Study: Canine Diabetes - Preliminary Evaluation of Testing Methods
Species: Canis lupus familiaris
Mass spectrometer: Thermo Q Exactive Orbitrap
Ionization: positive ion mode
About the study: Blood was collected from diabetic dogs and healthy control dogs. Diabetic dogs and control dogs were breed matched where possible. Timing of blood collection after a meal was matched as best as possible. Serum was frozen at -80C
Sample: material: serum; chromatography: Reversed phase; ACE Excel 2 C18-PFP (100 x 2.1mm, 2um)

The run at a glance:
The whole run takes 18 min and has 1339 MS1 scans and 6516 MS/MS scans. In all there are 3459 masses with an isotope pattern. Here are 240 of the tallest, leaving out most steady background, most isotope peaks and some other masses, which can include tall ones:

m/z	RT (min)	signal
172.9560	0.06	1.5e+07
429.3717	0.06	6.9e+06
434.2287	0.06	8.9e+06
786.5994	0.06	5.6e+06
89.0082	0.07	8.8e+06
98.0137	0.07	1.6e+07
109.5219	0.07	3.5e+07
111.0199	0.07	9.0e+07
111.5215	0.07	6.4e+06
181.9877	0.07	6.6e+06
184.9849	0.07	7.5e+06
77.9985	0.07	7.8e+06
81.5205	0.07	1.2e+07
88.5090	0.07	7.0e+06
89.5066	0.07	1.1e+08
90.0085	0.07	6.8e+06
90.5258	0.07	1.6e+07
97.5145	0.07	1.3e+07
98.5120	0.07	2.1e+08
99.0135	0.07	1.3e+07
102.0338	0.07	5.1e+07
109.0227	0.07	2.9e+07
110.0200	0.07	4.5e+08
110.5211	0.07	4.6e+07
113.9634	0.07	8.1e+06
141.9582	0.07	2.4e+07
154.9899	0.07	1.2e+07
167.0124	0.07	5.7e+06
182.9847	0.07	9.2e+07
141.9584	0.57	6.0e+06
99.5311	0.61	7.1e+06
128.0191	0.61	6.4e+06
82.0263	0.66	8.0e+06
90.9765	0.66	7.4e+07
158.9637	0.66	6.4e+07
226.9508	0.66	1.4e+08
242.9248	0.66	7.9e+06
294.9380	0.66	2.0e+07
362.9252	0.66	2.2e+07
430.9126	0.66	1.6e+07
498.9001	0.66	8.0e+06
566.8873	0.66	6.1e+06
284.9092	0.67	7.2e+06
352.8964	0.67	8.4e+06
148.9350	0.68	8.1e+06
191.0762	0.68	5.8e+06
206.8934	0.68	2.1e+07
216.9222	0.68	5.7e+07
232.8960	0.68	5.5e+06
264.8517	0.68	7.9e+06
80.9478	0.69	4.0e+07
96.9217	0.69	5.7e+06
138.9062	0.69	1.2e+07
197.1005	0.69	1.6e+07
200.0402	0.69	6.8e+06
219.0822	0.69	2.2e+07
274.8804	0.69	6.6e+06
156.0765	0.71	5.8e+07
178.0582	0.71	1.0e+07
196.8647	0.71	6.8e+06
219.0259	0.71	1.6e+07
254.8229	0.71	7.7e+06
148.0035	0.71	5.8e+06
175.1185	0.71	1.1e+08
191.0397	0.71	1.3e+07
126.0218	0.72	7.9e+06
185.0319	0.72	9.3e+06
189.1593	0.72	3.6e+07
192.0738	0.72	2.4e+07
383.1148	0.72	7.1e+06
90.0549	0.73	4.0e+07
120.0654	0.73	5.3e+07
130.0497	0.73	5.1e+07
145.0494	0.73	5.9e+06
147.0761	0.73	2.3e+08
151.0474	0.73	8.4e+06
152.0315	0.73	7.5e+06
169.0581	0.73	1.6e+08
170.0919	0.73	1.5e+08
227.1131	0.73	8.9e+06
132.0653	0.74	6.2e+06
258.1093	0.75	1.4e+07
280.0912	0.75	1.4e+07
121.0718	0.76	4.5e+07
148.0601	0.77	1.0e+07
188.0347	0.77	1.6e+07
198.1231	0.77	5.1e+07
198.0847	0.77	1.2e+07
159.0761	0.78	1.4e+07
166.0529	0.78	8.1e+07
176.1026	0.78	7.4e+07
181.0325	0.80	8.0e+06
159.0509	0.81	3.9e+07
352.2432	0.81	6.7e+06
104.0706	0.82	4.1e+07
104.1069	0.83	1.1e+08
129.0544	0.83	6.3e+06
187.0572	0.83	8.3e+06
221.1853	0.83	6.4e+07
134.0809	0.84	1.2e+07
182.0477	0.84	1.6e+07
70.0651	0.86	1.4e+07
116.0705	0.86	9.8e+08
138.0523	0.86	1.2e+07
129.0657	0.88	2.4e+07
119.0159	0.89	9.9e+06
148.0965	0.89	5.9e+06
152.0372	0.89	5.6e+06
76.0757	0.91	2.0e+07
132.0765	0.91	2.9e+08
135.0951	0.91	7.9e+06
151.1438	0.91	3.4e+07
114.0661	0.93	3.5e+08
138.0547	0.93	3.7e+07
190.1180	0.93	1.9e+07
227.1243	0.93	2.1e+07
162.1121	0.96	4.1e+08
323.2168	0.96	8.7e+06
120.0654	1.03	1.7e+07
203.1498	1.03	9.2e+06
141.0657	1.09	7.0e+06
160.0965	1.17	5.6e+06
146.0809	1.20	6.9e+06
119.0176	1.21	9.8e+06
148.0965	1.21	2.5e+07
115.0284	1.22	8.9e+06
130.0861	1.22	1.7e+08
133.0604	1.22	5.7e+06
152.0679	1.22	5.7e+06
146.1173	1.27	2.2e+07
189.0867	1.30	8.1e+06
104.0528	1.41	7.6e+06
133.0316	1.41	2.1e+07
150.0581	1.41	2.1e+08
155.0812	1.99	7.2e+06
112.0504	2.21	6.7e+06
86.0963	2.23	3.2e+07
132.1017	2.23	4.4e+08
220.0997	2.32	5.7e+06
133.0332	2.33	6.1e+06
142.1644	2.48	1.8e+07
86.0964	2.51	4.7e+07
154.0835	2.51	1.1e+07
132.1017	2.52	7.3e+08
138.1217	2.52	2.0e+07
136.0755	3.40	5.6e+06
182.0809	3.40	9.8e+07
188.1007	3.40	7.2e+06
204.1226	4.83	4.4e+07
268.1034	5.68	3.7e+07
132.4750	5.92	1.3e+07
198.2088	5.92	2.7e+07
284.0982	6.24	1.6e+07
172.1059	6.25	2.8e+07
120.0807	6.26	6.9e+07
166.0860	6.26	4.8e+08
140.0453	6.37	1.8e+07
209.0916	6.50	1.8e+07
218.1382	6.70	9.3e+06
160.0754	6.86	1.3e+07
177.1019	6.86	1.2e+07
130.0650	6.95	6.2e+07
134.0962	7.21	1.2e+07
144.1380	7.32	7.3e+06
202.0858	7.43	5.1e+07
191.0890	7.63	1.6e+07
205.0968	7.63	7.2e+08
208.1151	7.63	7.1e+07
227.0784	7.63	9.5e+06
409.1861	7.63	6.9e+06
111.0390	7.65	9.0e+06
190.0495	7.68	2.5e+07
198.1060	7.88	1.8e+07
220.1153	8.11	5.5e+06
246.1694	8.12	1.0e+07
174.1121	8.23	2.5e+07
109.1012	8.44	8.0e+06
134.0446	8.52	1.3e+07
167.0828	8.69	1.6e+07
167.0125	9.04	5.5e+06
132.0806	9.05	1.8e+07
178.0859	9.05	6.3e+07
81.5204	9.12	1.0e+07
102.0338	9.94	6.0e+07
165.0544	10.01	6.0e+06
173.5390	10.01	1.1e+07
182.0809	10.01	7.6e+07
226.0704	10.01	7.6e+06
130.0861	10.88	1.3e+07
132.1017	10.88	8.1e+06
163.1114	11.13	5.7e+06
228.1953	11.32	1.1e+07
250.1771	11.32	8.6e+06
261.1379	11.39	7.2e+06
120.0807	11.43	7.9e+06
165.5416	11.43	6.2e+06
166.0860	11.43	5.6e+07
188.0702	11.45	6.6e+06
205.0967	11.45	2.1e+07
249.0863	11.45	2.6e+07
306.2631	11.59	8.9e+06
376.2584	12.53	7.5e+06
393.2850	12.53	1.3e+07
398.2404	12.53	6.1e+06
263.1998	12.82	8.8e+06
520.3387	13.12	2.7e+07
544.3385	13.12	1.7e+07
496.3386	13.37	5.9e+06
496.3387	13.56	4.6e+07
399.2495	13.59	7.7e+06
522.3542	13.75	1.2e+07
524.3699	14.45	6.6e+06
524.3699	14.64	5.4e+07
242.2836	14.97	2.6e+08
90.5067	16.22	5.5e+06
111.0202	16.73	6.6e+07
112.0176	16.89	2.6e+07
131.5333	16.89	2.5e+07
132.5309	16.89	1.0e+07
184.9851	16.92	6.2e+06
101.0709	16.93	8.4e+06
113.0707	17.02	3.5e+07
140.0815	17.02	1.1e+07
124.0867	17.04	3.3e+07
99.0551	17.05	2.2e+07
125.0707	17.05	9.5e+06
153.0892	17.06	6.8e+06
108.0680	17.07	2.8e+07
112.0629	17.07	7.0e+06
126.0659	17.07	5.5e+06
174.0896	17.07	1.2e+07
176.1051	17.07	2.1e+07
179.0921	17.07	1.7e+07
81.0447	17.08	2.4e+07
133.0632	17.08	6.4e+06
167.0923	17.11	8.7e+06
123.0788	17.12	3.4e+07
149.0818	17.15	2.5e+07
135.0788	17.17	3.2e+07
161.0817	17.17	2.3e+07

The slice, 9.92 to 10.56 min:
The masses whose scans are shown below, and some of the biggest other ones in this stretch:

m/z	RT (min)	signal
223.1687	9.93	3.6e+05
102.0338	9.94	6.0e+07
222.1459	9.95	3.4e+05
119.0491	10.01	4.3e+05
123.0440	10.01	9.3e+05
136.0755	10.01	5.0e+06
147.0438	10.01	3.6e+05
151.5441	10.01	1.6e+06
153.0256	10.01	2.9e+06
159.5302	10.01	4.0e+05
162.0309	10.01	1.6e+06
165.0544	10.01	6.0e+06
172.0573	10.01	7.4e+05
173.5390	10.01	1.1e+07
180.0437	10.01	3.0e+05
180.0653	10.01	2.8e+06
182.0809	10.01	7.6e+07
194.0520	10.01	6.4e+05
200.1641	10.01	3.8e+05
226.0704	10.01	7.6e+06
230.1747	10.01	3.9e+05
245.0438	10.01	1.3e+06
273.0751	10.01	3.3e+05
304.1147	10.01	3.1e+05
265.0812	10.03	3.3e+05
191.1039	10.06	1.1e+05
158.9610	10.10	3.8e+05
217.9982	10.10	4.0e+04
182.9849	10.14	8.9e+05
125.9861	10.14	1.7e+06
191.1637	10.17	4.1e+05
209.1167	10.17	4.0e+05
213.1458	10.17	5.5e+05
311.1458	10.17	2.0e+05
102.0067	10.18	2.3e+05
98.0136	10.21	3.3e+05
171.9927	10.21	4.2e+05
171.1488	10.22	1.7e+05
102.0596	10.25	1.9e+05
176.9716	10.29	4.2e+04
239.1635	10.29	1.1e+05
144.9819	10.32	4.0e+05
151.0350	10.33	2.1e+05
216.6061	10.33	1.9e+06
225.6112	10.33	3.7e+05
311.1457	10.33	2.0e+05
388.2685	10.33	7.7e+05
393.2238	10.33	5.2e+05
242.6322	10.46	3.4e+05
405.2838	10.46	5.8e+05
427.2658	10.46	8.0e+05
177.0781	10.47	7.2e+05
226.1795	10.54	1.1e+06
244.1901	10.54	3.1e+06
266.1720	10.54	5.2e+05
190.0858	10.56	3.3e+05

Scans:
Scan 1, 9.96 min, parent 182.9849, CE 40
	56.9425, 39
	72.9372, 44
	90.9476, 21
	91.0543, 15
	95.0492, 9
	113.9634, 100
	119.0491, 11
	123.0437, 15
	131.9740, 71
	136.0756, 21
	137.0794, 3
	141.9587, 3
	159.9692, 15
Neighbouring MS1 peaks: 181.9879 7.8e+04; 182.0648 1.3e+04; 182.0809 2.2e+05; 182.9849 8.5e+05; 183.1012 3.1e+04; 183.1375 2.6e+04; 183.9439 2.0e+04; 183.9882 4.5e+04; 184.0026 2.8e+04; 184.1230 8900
Reads as inorganic or metal-containing ion. A better scan would help confirm this. Confidence 0.78.

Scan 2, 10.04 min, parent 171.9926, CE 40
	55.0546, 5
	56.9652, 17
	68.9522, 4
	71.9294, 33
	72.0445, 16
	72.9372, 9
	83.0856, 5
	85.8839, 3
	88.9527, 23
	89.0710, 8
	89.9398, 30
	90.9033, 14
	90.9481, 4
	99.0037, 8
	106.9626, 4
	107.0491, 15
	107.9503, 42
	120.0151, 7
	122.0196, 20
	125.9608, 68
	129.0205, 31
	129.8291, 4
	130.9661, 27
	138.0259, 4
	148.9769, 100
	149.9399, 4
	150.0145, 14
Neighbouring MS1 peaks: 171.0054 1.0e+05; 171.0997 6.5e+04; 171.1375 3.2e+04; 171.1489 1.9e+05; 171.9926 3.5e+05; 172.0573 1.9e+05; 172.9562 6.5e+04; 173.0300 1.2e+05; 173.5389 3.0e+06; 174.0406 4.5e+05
Reads as inorganic or metal-containing ion. Confidence 0.80.

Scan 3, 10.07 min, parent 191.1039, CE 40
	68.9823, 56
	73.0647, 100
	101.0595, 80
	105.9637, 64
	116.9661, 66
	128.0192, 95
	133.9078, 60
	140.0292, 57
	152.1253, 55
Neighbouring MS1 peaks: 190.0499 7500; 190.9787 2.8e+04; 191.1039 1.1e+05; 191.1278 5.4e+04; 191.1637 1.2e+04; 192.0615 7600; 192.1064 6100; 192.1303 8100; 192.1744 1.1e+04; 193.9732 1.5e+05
The ion is C10H16NaO2+. This ion alone may not settle the call. Some main peaks are unassigned, so the spectrum may be mixed.

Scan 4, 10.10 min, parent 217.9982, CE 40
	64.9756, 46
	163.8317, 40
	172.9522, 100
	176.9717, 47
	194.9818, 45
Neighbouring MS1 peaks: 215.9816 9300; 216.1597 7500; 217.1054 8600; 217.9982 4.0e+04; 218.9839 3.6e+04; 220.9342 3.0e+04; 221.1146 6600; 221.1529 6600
Reads as inorganic or metal-containing ion. Confidence 0.65.

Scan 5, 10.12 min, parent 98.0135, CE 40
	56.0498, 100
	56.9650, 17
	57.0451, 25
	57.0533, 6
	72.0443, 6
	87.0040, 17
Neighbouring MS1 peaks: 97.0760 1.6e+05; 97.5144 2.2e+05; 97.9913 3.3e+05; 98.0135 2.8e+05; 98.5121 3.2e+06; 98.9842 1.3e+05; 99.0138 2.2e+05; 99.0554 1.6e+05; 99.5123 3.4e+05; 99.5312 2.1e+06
Unassigned. The spectrum may be mixed.

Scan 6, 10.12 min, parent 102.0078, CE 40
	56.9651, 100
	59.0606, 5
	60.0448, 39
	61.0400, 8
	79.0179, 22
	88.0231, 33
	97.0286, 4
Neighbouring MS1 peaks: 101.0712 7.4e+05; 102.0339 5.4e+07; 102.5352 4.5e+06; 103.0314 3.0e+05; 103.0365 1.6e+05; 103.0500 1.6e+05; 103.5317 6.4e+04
Unassigned. The spectrum may be mixed.

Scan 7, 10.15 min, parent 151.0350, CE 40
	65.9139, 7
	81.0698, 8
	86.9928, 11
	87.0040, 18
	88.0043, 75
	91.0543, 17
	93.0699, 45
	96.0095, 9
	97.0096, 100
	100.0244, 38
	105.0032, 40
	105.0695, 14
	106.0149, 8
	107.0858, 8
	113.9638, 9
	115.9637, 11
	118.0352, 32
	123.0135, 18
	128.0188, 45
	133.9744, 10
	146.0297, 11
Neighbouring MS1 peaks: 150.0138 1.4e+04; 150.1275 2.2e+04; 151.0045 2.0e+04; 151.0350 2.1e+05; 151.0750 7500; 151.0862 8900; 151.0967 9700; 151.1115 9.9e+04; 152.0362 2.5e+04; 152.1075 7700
Likely magnesium adduct ion: MgC5H7N2O2+. A better scan would help confirm this. Confidence 0.70.

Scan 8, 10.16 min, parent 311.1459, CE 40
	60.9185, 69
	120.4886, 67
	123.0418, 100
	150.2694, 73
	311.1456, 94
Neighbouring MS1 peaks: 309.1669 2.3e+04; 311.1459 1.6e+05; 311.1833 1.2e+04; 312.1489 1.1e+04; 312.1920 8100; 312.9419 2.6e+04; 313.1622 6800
Tentative composition C14H24NaO6+. A better scan would help confirm this. Some main peaks are unassigned, so the spectrum may be mixed.

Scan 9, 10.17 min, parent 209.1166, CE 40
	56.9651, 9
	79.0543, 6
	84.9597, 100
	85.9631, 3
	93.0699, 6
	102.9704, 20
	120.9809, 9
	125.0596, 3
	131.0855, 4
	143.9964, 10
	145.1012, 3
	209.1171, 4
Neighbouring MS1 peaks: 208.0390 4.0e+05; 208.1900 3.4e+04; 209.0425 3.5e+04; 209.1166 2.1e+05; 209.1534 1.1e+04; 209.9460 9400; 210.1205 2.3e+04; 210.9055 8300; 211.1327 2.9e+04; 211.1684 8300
The ion is C12H17O3+. A better scan would help confirm this. Some main peaks are unassigned, so the spectrum may be mixed.

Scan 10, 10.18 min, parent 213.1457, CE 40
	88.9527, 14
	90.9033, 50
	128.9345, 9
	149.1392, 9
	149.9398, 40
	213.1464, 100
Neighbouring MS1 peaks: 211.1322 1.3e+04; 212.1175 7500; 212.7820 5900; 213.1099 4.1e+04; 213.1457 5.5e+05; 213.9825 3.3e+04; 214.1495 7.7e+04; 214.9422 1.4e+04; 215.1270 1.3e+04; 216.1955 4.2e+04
The ion is C10H22NaO3+. This ion alone may not settle the call. Some main peaks are unassigned, so the spectrum may be mixed.

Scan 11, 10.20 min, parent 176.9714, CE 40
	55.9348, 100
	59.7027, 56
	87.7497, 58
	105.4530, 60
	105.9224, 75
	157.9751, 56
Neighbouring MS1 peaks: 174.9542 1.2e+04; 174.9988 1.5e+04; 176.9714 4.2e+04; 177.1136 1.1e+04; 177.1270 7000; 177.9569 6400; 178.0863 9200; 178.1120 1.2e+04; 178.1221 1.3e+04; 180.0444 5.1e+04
Reads as inorganic or metal-containing ion. A better scan would help confirm this. Confidence 0.75.

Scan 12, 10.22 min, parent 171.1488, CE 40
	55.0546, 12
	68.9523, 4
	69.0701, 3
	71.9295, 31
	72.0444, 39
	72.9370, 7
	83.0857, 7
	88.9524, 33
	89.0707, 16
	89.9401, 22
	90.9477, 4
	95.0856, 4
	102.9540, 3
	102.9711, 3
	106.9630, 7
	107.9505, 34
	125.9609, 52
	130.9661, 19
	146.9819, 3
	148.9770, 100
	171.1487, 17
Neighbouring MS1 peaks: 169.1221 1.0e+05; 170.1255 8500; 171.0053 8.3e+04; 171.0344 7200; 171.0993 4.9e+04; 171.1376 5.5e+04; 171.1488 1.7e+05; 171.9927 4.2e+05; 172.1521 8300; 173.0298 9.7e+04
Tentative composition C9H19N2O+. Some main peaks are unassigned, so the spectrum may be mixed. The spectrum may be mixed.

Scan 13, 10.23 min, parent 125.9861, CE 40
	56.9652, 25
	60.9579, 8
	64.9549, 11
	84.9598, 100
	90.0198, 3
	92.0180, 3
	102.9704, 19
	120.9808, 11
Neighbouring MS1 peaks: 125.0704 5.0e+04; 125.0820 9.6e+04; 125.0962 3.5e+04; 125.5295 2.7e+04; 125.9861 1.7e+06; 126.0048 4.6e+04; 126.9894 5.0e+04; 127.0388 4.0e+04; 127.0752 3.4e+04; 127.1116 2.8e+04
Reads as inorganic or metal-containing ion. Confidence 0.80.

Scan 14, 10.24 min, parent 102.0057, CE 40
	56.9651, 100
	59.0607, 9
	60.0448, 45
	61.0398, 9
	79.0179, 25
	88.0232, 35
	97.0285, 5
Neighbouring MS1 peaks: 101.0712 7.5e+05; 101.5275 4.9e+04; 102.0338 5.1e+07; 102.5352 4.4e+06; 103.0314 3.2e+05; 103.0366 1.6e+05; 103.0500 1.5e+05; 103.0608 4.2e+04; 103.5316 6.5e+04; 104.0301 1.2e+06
Unknown. The spectrum may be mixed.

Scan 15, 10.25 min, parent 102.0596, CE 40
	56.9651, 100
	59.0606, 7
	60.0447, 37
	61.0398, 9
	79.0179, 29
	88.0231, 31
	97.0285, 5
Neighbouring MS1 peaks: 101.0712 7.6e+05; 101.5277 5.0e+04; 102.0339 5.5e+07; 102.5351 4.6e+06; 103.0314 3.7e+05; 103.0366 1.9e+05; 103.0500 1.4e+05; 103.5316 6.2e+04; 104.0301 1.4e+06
Not annotated. The spectrum may be mixed.

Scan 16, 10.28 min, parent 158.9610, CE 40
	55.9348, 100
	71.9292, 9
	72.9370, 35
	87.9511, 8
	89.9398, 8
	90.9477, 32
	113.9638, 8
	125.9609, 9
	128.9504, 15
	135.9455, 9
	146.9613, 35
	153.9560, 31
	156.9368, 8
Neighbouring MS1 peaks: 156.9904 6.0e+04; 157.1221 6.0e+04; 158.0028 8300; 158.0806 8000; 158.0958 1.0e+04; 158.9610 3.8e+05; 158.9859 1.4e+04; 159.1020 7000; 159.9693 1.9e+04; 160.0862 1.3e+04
Reads as inorganic or metal-containing ion. Confidence 0.80.

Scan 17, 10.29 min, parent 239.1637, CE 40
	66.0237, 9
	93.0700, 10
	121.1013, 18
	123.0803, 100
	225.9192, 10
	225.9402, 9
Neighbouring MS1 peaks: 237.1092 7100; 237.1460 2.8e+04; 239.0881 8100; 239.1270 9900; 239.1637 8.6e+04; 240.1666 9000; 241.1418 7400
Tentative composition C14H23O3+. Confidence 0.88.
Structure candidates for C14H22O3 [M+H]+, most likely first: CCOC(=O)C1OC12CC1(C(C)C)CC1C2C (0.17) | CC1(C)CC2C(C(=O)OC2(C)O)C2(C)CC2C1 (in silico) (0.03) | CCCC(OC(=O)CC)C1=C(C)C(=O)CC1C (in silico) (0.03) | something else (0.77)
Fragment ions: 93.0700 C7H9+ | 121.1013 C9H13+ | 123.0803 C8H11O+

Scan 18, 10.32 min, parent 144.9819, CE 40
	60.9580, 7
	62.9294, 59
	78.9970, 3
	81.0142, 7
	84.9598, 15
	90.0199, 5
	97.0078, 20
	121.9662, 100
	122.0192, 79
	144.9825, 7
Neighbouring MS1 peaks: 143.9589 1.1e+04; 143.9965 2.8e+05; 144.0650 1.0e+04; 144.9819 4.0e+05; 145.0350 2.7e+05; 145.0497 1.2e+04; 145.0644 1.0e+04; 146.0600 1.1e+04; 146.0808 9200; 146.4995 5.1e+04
Reads as inorganic or metal-containing ion. Confidence 0.80.

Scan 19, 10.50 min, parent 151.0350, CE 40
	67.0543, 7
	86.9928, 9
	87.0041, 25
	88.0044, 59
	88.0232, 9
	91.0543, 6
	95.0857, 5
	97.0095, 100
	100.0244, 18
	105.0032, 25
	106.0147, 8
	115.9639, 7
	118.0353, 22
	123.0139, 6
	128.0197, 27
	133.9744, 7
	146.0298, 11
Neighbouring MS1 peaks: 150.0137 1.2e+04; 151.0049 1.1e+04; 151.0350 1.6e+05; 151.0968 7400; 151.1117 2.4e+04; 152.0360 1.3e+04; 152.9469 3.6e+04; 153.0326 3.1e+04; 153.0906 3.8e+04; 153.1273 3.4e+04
Unknown.

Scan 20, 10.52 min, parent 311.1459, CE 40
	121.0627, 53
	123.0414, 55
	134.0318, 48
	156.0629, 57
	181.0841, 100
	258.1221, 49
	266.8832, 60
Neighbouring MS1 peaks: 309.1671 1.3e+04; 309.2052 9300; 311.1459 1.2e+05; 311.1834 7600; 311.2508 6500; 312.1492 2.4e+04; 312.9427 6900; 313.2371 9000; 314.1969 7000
Tentative composition C14H24NaO6+. A better scan would help confirm this. Confidence 0.71.
Structure candidates for C14H24O6 [M+Na]+, most likely first: triethyl pentane-1,3,5-tricarboxylate, CCOC(=O)CCC(CCC(=O)OCC)C(=O)OCC (0.13) | something else (0.87)
Fragment ions: 121.0627 C6H10NaO+ | 123.0414 C5H8NaO2+ | 181.0841 C8H14NaO3+

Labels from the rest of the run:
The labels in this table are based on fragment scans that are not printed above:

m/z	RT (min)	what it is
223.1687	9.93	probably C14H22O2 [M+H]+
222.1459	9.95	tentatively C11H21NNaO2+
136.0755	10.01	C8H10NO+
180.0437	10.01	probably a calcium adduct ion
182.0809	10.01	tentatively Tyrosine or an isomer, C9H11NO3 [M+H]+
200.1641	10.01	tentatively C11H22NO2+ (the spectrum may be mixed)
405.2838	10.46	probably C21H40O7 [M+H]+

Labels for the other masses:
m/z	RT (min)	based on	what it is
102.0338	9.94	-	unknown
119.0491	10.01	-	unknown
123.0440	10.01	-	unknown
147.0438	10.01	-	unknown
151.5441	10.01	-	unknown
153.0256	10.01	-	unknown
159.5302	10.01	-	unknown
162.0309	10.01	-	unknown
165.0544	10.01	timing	probably [M+H-NH3]+ of the molecule that gives 182.0809 (tentatively Tyrosine or an isomer)
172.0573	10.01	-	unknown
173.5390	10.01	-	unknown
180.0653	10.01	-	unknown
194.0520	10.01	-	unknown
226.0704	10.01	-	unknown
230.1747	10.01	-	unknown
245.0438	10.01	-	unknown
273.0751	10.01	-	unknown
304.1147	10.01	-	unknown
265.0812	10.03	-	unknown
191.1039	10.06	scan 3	probably C10H16NaO2+ (the spectrum may be mixed)
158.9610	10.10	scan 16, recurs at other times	probably an inorganic or metal-containing ion (perhaps background, or a peak's tail)
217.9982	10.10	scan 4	probably an inorganic or metal-containing ion
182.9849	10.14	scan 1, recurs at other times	probably an inorganic or metal-containing ion (perhaps background, or a peak's tail)
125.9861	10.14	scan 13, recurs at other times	probably an inorganic or metal-containing ion (perhaps background, or a peak's tail)
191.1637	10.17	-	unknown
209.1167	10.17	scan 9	probably C12H17O3+ (the spectrum may be mixed)
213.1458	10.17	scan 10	probably C10H22NaO3+ (the spectrum may be mixed)
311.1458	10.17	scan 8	tentatively C14H24NaO6+ (the spectrum may be mixed)
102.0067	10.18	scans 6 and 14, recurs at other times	unknown (perhaps background, or a peak's tail)
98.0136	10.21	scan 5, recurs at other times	unknown (perhaps background, or a peak's tail)
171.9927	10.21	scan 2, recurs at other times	probably an inorganic or metal-containing ion (perhaps background, or a peak's tail)
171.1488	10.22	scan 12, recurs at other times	tentatively C9H19N2O+ (the spectrum may be mixed) (perhaps background, or a peak's tail)
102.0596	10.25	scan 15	unknown
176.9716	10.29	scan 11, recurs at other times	probably an inorganic or metal-containing ion (perhaps background, or a peak's tail)
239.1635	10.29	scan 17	tentatively C14H23O3+
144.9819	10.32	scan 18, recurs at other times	probably an inorganic or metal-containing ion (perhaps background, or a peak's tail)
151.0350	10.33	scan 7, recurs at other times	probably a magnesium adduct ion (perhaps background, or a peak's tail)
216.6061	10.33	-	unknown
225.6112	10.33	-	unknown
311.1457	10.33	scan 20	tentatively C14H24NaO6+
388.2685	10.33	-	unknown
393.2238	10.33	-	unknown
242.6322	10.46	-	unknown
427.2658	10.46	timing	probably [M+Na]+ of the molecule that gives 405.2838 (C21H40O7)
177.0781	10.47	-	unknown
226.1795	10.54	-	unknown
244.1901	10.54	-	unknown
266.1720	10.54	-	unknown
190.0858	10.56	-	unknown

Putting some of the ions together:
- At 10.01 min, 2 masses probably come from one molecule, tentatively Tyrosine or an isomer (C9H11NO3): 182.0809 [M+H]+ and 165.0544 [M+H-NH3]+.
- At 10.46 min, 2 masses probably come from one molecule, C21H40O7: 405.2838 [M+H]+ and 427.2658 [M+Na]+.